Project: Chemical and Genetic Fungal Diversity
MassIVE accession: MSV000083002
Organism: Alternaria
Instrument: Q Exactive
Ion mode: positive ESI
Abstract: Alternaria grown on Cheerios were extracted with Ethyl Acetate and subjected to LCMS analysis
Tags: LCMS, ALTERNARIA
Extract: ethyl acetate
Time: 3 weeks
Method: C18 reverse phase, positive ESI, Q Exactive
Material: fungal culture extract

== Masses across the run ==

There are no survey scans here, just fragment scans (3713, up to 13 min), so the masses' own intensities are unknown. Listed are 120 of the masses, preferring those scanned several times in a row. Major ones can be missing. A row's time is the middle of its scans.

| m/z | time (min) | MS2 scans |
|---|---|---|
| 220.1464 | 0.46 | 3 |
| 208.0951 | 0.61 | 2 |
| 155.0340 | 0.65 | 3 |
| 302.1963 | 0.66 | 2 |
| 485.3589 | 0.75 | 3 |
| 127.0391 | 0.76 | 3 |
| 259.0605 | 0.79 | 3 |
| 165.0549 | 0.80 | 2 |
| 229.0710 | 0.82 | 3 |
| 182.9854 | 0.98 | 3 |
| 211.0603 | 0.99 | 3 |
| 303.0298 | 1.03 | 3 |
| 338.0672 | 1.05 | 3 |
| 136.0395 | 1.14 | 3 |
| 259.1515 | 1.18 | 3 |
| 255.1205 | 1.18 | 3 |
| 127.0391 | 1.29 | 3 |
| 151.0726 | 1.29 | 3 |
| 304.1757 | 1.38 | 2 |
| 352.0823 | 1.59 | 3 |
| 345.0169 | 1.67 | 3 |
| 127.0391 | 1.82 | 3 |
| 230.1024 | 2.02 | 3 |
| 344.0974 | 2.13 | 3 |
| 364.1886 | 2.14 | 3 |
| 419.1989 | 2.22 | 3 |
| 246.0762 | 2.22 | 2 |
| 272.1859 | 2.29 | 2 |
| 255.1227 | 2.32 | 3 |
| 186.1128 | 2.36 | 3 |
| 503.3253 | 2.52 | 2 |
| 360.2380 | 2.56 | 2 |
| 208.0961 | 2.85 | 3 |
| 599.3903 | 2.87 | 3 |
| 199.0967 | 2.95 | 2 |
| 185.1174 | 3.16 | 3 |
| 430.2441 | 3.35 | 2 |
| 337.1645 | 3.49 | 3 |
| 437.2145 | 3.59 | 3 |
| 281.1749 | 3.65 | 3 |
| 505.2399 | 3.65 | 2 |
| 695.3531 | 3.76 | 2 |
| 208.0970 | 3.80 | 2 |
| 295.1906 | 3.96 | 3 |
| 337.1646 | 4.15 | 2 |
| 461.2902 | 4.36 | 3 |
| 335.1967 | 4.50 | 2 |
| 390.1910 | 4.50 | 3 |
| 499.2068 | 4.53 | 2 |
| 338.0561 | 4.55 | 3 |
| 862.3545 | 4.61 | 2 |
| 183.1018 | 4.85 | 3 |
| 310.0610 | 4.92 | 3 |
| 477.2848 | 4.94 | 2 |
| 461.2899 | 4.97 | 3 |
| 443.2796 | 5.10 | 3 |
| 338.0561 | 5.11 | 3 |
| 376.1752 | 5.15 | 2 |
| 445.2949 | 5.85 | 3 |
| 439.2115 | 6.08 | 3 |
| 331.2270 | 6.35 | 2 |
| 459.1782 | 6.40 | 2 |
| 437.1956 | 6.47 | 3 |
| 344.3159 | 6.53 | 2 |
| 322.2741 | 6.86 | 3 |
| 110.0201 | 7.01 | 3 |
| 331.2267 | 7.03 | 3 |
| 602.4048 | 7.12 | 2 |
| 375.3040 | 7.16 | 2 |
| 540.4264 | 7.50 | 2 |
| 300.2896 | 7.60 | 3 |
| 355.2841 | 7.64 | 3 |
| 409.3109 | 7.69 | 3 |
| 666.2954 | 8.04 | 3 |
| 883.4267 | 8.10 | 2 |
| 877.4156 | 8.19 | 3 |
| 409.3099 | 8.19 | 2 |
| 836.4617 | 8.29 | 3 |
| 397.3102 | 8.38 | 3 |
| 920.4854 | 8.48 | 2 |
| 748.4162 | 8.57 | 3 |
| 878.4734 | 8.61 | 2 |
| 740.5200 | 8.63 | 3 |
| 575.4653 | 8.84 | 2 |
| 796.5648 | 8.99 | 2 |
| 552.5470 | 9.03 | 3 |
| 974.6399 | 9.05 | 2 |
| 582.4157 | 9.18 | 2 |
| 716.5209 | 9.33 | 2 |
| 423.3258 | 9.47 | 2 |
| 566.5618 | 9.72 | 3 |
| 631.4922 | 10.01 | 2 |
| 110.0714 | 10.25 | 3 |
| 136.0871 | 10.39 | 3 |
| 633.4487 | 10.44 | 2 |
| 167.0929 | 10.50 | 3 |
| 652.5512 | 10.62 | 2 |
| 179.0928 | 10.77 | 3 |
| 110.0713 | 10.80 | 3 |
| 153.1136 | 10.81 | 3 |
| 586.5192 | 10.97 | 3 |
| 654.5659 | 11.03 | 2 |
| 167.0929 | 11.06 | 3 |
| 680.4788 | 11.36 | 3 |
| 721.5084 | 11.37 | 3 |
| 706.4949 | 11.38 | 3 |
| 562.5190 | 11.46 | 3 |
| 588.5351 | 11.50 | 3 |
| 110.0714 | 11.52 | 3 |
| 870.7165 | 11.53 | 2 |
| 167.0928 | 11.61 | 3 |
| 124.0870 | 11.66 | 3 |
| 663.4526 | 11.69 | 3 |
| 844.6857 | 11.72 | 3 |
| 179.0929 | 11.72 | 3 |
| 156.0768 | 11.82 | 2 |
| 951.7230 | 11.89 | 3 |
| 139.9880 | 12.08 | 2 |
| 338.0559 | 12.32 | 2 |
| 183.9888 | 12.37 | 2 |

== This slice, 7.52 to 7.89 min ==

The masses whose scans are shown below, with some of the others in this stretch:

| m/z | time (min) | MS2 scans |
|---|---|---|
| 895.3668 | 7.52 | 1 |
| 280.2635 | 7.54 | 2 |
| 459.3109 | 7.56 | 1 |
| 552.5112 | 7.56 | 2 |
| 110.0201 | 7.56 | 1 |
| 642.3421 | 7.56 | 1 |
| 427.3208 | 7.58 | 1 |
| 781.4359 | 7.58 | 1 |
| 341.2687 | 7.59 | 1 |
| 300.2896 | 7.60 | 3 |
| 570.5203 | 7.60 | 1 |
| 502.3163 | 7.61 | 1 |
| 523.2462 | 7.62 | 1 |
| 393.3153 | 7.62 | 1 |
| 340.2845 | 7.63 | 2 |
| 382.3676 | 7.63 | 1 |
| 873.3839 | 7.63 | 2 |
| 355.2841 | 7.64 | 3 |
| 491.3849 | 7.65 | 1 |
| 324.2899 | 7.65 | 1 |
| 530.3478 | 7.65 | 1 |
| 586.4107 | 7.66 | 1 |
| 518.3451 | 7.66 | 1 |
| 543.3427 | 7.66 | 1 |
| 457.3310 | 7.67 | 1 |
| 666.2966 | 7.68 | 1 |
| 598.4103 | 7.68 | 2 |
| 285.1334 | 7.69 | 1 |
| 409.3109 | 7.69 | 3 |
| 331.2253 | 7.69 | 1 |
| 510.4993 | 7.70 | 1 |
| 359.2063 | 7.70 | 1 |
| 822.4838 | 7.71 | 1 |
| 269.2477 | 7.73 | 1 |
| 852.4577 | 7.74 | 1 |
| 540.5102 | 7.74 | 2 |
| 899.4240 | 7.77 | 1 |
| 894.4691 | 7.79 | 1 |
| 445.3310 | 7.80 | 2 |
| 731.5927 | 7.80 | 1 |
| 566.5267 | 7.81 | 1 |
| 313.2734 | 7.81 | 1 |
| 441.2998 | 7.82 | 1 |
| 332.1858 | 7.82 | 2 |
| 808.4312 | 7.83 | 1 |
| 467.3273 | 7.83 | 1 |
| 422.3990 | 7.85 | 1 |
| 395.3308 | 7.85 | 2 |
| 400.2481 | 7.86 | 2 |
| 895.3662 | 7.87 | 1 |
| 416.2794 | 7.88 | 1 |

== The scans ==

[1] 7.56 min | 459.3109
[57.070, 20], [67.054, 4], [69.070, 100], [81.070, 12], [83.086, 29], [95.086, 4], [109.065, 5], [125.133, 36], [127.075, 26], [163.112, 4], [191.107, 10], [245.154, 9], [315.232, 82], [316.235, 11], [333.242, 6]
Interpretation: Ion formula C28H43O5+; adduct and structure open. Estimated probability 0.98.
Fragment ions: 57.070 = C4H9+; 69.070 = C5H9+; 81.070 = C6H9+; 83.086 = C6H11+; 109.065 = C7H9O+; 125.133 = C9H17+; 127.075 = C7H11O2+; 163.112 = C11H15O+; 191.107 = C12H15O2+; 245.154 = C16H21O2+; 315.232 = C21H31O2+; 333.242 = C21H33O3+

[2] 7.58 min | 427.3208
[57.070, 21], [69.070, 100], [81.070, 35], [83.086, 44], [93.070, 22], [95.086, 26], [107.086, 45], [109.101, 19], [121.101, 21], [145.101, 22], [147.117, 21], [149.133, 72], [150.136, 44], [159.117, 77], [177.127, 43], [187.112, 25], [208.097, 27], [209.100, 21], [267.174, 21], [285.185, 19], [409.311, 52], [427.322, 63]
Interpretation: Ion formula C28H43O3+; adduct and structure open. Estimated probability 1.00.
Fragment ions: 57.070 = C4H9+; 69.070 = C5H9+; 81.070 = C6H9+; 83.086 = C6H11+; 93.070 = C7H9+; 95.086 = C7H11+; 107.086 = C8H11+; 109.101 = C8H13+; 145.101 = C11H13+; 147.117 = C11H15+; 149.133 = C11H17+; 159.117 = C12H15+; 177.127 = C12H17O+; 187.112 = C13H15O+; 267.174 = C19H23O+; 285.185 = C19H25O2+; 409.311 = C28H41O2+ (H2O lost); 427.322 = precursor

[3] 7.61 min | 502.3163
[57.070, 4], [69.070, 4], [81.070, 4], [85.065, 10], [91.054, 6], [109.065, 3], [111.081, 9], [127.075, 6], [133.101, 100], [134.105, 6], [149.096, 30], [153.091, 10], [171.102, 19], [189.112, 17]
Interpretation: Level 3: C29H40O6 | [M+NH4]+ | CCCc1ccc(C2OC(C(O)CO)C3OC(c4ccc(CCC)cc4)OC(CCC)C3O2)cc1 or isomer.
Fragment ions: 85.065 = C5H9O+; 91.054 = C7H7+; 109.065 = C7H9O+; 133.101 = C10H13+; 149.096 = C10H13O+; 153.091 = C9H13O2+; 171.102 = C9H15O3+; 189.112 = C9H17O4+

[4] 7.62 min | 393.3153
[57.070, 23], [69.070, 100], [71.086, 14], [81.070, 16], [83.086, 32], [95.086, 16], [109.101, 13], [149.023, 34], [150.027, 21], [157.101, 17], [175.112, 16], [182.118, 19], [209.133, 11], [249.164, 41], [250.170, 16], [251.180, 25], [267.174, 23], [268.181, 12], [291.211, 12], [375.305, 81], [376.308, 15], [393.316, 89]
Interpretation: Ion formula C28H41O+; adduct and structure open. Estimated probability 0.97.
Fragment ions: 57.070 = C4H9+; 69.070 = C5H9+; 71.086 = C5H11+; 81.070 = C6H9+; 83.086 = C6H11+; 95.086 = C7H11+; 109.101 = C8H13+; 157.101 = C12H13+; 175.112 = C12H15O+; 209.133 = C16H17+; 249.164 = C19H21+; 251.180 = C19H23+; 267.174 = C19H23O+; 291.211 = C22H27+; 375.305 = C28H39+ (H2O lost); 393.316 = precursor

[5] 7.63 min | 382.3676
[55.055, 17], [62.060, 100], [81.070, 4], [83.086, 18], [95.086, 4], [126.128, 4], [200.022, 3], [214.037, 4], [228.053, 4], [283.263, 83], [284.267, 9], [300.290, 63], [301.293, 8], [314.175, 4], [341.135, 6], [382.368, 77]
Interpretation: [M+H]+ of NAE 22:1, C24H47NO2 (rule-based lipid annotation).
Fragment ions: 55.055 = C4H7+; 62.060 = C2H8NO+; 81.070 = C6H9+; 83.086 = C6H11+; 95.086 = C7H11+; 126.128 = C8H16N+; 283.263 = C18H35O2+ (C6H13N lost); 300.290 = C18H38NO2+ (C6H10 lost); 382.368 = precursor

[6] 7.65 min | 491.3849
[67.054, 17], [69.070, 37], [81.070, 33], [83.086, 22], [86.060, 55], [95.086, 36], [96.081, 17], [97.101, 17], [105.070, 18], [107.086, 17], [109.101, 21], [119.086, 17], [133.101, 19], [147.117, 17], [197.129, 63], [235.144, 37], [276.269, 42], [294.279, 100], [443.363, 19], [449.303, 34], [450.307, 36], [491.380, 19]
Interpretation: Ion formula C29H51N2O4+; adduct and structure open. Estimated probability 0.95.
Fragment ions: 67.054 = C5H7+; 69.070 = C5H9+; 81.070 = C6H9+; 83.086 = C6H11+; 86.060 = C4H8NO+; 95.086 = C7H11+; 96.081 = C6H10N+; 97.101 = C7H13+; 105.070 = C8H9+; 107.086 = C8H11+; 109.101 = C8H13+; 119.086 = C9H11+; 133.101 = C10H13+; 147.117 = C11H15+; 197.129 = C10H17N2O2+; 235.144 = C13H19N2O2+; 276.269 = C19H34N+; 294.279 = C19H36NO+; 443.363 = C28H47N2O2+ (CH4O2 lost); 491.380 = precursor

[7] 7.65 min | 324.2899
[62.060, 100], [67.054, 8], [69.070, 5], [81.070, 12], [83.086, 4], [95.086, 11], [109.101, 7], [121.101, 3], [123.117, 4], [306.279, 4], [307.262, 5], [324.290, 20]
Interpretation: [M+H]+ of NAE 18:2, C20H37NO2. Estimated probability 0.98.
Fragment ions: 62.060 = C2H8NO+; 67.054 = C5H7+; 69.070 = C5H9+; 81.070 = C6H9+; 95.086 = C7H11+; 109.101 = C8H13+; 324.290 = precursor

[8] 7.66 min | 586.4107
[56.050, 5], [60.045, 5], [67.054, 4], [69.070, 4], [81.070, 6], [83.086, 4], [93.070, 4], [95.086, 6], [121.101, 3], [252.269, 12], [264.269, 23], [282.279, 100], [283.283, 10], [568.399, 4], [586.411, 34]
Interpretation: Ion formula C35H56NO6+; adduct and structure open. Estimated probability 0.94.
Fragment ions: 56.050 = C3H6N+; 60.045 = C2H6NO+; 67.054 = C5H7+; 69.070 = C5H9+; 81.070 = C6H9+; 95.086 = C7H11+; 252.269 = C17H34N+; 264.269 = C18H34N+; 282.279 = C18H36NO+; 586.411 = precursor

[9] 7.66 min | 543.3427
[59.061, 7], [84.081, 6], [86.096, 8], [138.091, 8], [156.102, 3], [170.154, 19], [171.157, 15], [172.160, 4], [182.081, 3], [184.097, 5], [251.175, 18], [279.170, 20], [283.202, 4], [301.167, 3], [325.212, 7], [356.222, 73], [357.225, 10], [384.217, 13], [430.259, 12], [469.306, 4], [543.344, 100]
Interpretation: Ion formula C31H47N2O6+; adduct and structure open. This ion alone may not settle the call. Estimated probability 0.92.
Fragment ions: 59.061 = C2H7N2+; 84.081 = C5H10N+; 86.096 = C5H12N+; 138.091 = C8H12NO+; 156.102 = C8H14NO2+; 170.154 = C10H20NO+; 182.081 = C9H12NO3+; 184.097 = C9H14NO3+; 251.175 = C14H23N2O2+; 279.170 = C15H23N2O3+; 283.202 = C15H27N2O3+; 325.212 = C17H29N2O4+; 356.222 = C22H30NO3+; 384.217 = C23H30NO4+; 430.259 = C25H36NO5+; 469.306 = C28H41N2O4+ (C3H6O2 lost); 543.344 = precursor

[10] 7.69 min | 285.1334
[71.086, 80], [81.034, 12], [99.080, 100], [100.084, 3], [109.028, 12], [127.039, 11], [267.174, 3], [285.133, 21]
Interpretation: Best ion formula, uncertain: C14H21O6+. Estimated probability 0.82.
Fragment ions: 71.086 = C5H11+; 81.034 = C5H5O+; 99.080 = C6H11O+; 109.028 = C6H5O2+; 127.039 = C6H7O3+; 285.133 = precursor

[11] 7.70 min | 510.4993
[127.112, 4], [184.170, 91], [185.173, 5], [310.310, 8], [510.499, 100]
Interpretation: Likely formula C31H63N3O2 ([M+H]+, ion C31H64N3O2+). Estimated probability 0.98. Class: Fatty Acyls.
Structure candidates for C31H63N3O2 [M+H]+, most likely first: CCCCCCCCCCCCCCCC(=O)NCCCCNCCCNC(=O)CCCCCCC (in silico) (0.20); not listed (0.80)
Fragment ions: 127.112 = C8H15O+; 184.170 = C11H22NO+; 310.310 = C20H40NO+; 510.499 = precursor

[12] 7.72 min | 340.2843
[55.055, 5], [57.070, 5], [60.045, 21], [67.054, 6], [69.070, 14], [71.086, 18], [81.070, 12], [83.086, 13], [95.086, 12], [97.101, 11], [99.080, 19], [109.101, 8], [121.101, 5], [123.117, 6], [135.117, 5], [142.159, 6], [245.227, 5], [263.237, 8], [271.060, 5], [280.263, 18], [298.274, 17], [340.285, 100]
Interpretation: Ion formula C20H38NO3+; adduct and structure open. Estimated probability 1.00.
Fragment ions: 55.055 = C4H7+; 57.070 = C4H9+; 60.045 = C2H6NO+; 67.054 = C5H7+; 69.070 = C5H9+; 71.086 = C5H11+; 81.070 = C6H9+; 83.086 = C6H11+; 95.086 = C7H11+; 97.101 = C7H13+; 99.080 = C6H11O+; 109.101 = C8H13+; 123.117 = C9H15+; 135.117 = C10H15+; 142.159 = C9H20N+; 245.227 = C18H29+; 263.237 = C18H31O+ (C2H7NO2 lost); 280.263 = C18H34NO+ (C2H4O2 lost); 298.274 = C18H36NO2+ (C2H2O lost); 340.285 = precursor

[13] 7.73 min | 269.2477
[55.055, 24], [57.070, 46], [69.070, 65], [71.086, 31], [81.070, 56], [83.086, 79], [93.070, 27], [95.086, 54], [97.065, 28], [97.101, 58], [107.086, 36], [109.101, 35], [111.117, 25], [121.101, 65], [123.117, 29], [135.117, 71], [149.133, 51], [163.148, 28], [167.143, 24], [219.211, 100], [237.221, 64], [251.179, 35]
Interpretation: Ion formula C17H33O2+; adduct and structure open. Estimated probability 1.00.
Structure candidates for C17H34O3 [M+H-H2O]+, most likely first: methyl 7-hydroxyhexadecanoate, CCCCCCCCCC(O)CCCCCC(=O)OC (0.07); methyl 10-hydroxyhexadecanoate, CCCCCCC(O)CCCCCCCCC(=O)OC (0.07); methyl 8-hydroxyhexadecanoate, CCCCCCCCC(O)CCCCCCC(=O)OC (0.06); methyl 6-hydroxyhexadecanoate, CCCCCCCCCCC(O)CCCCC(=O)OC (0.05); methyl 9-hydroxyhexadecanoate, CCCCCCCC(O)CCCCCCCC(=O)OC (0.03); not listed (0.72)
Fragment ions: 55.055 = C4H7+; 57.070 = C4H9+; 69.070 = C5H9+; 71.086 = C5H11+; 81.070 = C6H9+; 83.086 = C6H11+; 93.070 = C7H9+; 95.086 = C7H11+; 97.065 = C6H9O+; 97.101 = C7H13+; 107.086 = C8H11+; 109.101 = C8H13+; 111.117 = C8H15+; 123.117 = C9H15+; 135.117 = C10H15+; 167.143 = C11H19O+; 219.211 = C16H27+; 237.221 = C16H29O+ (CH4O lost)

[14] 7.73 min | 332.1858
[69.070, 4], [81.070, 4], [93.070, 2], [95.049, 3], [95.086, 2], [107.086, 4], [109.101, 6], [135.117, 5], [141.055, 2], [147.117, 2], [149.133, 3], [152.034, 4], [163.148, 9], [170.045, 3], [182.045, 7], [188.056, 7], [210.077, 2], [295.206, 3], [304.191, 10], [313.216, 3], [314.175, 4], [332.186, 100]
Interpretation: Ion formula C19H26NO4+; adduct and structure open. Estimated probability 1.00.
Fragment ions: 69.070 = C5H9+; 81.070 = C6H9+; 93.070 = C7H9+; 95.049 = C6H7O+; 95.086 = C7H11+; 107.086 = C8H11+; 109.101 = C8H13+; 135.117 = C10H15+; 141.055 = C7H9O3+; 147.117 = C11H15+; 149.133 = C11H17+; 152.034 = C7H6NO3+; 163.148 = C12H19+; 170.045 = C7H8NO4+; 182.045 = C8H8NO4+; 210.077 = C10H12NO4+; 304.191 = C18H26NO3+ (CO lost); 314.175 = C19H24NO3+ (H2O lost); 332.186 = precursor

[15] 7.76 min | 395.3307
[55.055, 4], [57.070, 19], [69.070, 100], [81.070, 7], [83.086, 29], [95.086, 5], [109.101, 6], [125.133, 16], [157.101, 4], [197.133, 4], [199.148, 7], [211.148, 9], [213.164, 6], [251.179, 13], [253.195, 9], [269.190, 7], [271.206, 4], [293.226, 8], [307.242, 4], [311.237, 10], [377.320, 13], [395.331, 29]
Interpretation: Ion formula C28H43O+; adduct and structure open. Estimated probability 1.00.
Fragment ions: 55.055 = C4H7+; 57.070 = C4H9+; 69.070 = C5H9+; 81.070 = C6H9+; 83.086 = C6H11+; 95.086 = C7H11+; 109.101 = C8H13+; 125.133 = C9H17+; 197.133 = C15H17+; 199.148 = C15H19+; 211.148 = C16H19+; 213.164 = C16H21+; 251.179 = C19H23+; 253.195 = C19H25+; 269.190 = C19H25O+; 293.226 = C22H29+; 307.242 = C23H31+ (C5H12O lost); 311.237 = C22H31O+ (C6H12 lost); 377.320 = C28H41+ (H2O lost); 395.331 = precursor

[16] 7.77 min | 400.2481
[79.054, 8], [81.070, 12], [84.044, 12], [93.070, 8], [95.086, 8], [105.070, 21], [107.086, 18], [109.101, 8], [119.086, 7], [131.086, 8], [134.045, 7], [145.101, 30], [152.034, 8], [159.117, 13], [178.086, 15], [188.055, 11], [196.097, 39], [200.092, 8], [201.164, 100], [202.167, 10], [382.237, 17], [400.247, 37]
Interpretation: Tentative: Altersetin (C24H33NO4, [M+H]+), CC=CC=CC1C=CC2CC(C)CCC2C1(C)C(O)=C1C(=O)C(C(C)O)N=C1O, or a close isomer. The spectrum does not separate it from CC=CC=CC1C=CC2CC(C)CCC2C1(C)C(=O)c1c(O)[nH]c(C(C)O)c1O.
Fragment ions: 79.054 = C6H7+; 81.070 = C6H9+; 84.044 = C4H6NO+; 93.070 = C7H9+; 95.086 = C7H11+; 105.070 = C8H9+; 107.086 = C8H11+; 109.101 = C8H13+; 119.086 = C9H11+; 131.086 = C10H11+; 145.101 = C11H13+; 152.034 = C7H6NO3+; 159.117 = C12H15+; 178.086 = C10H12NO2+; 196.097 = C10H14NO3+; 201.164 = C15H21+; 382.237 = C24H32NO3+ (H2O lost); 400.247 = precursor

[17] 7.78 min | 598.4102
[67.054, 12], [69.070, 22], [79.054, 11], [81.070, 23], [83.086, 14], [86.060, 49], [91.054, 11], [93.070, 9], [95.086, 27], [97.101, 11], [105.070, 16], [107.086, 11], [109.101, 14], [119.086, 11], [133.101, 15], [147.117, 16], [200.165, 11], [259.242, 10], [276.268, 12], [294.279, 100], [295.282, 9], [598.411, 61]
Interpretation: Ion formula C36H56NO6+; adduct and structure open. Estimated probability 0.94.
Fragment ions: 67.054 = C5H7+; 69.070 = C5H9+; 79.054 = C6H7+; 81.070 = C6H9+; 83.086 = C6H11+; 86.060 = C4H8NO+; 91.054 = C7H7+; 93.070 = C7H9+; 95.086 = C7H11+; 97.101 = C7H13+; 105.070 = C8H9+; 107.086 = C8H11+; 109.101 = C8H13+; 119.086 = C9H11+; 133.101 = C10H13+; 147.117 = C11H15+; 200.165 = C11H22NO2+; 259.242 = C19H31+; 276.268 = C19H34N+; 294.279 = C19H36NO+; 598.411 = precursor

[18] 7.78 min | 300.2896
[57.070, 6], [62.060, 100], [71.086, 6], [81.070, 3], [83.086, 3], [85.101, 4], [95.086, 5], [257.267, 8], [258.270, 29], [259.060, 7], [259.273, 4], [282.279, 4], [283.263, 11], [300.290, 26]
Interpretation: Neutral formula C18H37NO2 ([M+H]+); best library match Palmitoylethanolamide, SMILES CCCCCCCCCCCCCCCC(=O)NCCO. Lipid shorthand: NAE 16:0. Chain, branch and double-bond positions are not determined.
Fragment ions: 57.070 = C4H9+; 62.060 = C2H8NO+; 71.086 = C5H11+; 81.070 = C6H9+; 83.086 = C6H11+; 85.101 = C6H13+; 95.086 = C7H11+; 282.279 = C18H36NO+ (H2O lost); 283.263 = C18H35O2+ (NH3 lost); 300.290 = precursor

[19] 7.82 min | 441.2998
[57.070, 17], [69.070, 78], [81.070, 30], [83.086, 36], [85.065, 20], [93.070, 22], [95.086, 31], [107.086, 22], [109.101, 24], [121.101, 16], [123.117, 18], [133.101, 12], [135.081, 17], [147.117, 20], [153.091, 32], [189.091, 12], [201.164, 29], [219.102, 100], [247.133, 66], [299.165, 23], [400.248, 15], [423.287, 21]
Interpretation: Ion formula C28H41O4+; adduct and structure open. Estimated probability 1.00.
Fragment ions: 57.070 = C4H9+; 69.070 = C5H9+; 81.070 = C6H9+; 83.086 = C6H11+; 85.065 = C5H9O+; 93.070 = C7H9+; 95.086 = C7H11+; 107.086 = C8H11+; 109.101 = C8H13+; 123.117 = C9H15+; 133.101 = C10H13+; 135.081 = C9H11O+; 147.117 = C11H15+; 153.091 = C9H13O2+; 189.091 = C12H13O2+; 201.164 = C15H21+; 219.102 = C13H15O3+; 247.133 = C15H19O3+; 299.165 = C19H23O3+

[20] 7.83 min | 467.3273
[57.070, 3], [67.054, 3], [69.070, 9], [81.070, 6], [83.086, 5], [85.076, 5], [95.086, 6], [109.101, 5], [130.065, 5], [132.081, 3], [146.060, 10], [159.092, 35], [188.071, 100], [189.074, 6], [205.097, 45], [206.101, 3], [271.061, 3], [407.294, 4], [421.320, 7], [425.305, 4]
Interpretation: Likely formula C29H42N2O3 ([M+H]+, ion C29H43N2O3+). Estimated probability 0.94.
Fragment ions: 69.070 = C5H9+; 81.070 = C6H9+; 83.086 = C6H11+; 85.076 = C4H9N2+; 95.086 = C7H11+; 109.101 = C8H13+; 130.065 = C9H8N+; 146.060 = C9H8NO+; 159.092 = C10H11N2+; 188.071 = C11H10NO2+; 205.097 = C11H13N2O2+; 407.294 = C28H39O2+ (CH4N2O lost); 425.305 = C28H41O3+ (CH2N2 lost)

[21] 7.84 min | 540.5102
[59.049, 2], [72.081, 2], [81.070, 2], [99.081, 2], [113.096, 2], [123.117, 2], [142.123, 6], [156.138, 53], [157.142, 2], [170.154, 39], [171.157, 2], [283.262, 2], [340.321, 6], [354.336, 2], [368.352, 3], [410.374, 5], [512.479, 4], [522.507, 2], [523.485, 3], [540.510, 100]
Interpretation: Best formula C32H65N3O3 as [M+H]+; not identified further.
Fragment ions: 59.049 = C3H7O+; 72.081 = C4H10N+; 123.117 = C9H15+; 142.123 = C8H16NO+; 156.138 = C9H18NO+; 170.154 = C10H20NO+; 340.321 = C21H42NO2+; 368.352 = C23H46NO2+; 410.374 = C24H48N3O2+; 512.479 = C30H62N3O3+ (C2H4 lost); 523.485 = C32H63N2O3+ (NH3 lost); 540.510 = precursor

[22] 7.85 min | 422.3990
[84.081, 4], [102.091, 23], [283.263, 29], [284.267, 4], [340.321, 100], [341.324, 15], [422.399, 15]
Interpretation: Ion formula C27H52NO2+; adduct and structure open. Estimated probability 0.96.
Fragment ions: 84.081 = C5H10N+; 102.091 = C5H12NO+; 283.263 = C18H35O2+; 340.321 = C21H42NO2+ (C6H10 lost); 422.399 = precursor

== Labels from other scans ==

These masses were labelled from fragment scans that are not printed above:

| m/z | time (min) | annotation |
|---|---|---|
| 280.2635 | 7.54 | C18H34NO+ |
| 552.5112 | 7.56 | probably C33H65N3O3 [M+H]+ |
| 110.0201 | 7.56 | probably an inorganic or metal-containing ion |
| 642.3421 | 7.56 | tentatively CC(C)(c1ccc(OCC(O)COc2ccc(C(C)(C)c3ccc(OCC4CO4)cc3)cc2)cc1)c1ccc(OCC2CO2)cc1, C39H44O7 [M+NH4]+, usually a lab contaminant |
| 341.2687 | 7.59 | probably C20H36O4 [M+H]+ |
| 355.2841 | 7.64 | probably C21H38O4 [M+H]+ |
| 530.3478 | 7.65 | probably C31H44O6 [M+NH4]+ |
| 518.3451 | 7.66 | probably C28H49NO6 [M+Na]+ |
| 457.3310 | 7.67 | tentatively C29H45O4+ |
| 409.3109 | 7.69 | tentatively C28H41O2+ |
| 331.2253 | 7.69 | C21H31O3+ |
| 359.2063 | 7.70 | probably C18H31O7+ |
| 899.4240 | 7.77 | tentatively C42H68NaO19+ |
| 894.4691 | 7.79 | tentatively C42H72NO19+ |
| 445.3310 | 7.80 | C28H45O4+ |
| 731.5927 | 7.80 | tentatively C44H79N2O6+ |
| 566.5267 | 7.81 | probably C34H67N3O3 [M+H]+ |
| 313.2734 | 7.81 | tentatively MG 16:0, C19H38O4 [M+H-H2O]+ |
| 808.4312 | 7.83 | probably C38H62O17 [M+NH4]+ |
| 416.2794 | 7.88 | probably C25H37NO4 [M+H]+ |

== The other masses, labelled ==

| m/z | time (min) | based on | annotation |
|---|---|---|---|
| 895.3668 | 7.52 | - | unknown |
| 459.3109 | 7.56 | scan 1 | C28H43O5+ |
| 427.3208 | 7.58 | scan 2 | C28H43O3+ |
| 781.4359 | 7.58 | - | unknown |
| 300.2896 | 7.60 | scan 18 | putatively Palmitoylethanolamide or an isomer, C18H37NO2 [M+H]+ |
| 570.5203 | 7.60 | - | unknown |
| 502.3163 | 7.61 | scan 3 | tentatively CCCc1ccc(C2OC(C(O)CO)C3OC(c4ccc(CCC)cc4)OC(CCC)C3O2)cc1 or an isomer, C29H40O6 [M+NH4]+ |
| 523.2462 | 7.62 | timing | probably [M+K]+ of the molecule that gives 502.3163 (C29H40O6) |
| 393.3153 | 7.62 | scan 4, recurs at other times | C28H41O+ (perhaps background, or a peak's tail) |
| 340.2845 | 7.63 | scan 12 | C20H38NO3+ |
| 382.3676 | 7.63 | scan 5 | NAE 22:1, C24H47NO2 [M+H]+ |
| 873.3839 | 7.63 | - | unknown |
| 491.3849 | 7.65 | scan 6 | C29H51N2O4+ |
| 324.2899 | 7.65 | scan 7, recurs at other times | NAE 18:2, C20H37NO2 [M+H]+ (perhaps background, or a peak's tail) |
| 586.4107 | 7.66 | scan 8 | C35H56NO6+ |
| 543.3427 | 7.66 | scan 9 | probably C31H47N2O6+ |
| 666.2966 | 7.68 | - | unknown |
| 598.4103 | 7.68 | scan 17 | C36H56NO6+ |
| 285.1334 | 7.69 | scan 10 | tentatively C14H21O6+ |
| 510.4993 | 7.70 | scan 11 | probably C31H63N3O2 [M+H]+ |
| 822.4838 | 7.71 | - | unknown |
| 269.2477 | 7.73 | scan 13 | C17H33O2+ |
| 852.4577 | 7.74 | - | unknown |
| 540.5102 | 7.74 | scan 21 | probably C32H65N3O3 [M+H]+ |
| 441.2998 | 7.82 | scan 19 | C28H41O4+ |
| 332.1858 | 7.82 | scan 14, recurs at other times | C19H26NO4+ (perhaps background, or a peak's tail) |
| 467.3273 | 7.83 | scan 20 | probably C29H42N2O3 [M+H]+ |
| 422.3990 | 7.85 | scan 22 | C27H52NO2+ |
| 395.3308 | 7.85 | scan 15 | C28H43O+ |
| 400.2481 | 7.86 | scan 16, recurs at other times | tentatively Altersetin or an isomer, C24H33NO4 [M+H]+ (perhaps background, or a peak's tail) |
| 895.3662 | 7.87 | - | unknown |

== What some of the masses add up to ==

- At 7.61 min, 2 masses probably come from one molecule, tentatively CCCc1ccc(C2OC(C(O)CO)C3OC(c4ccc(CCC)cc4)OC(CCC)C3O2)cc1 or an isomer (C29H40O6): 502.3163 [M+NH4]+ and 523.2462 [M+K]+.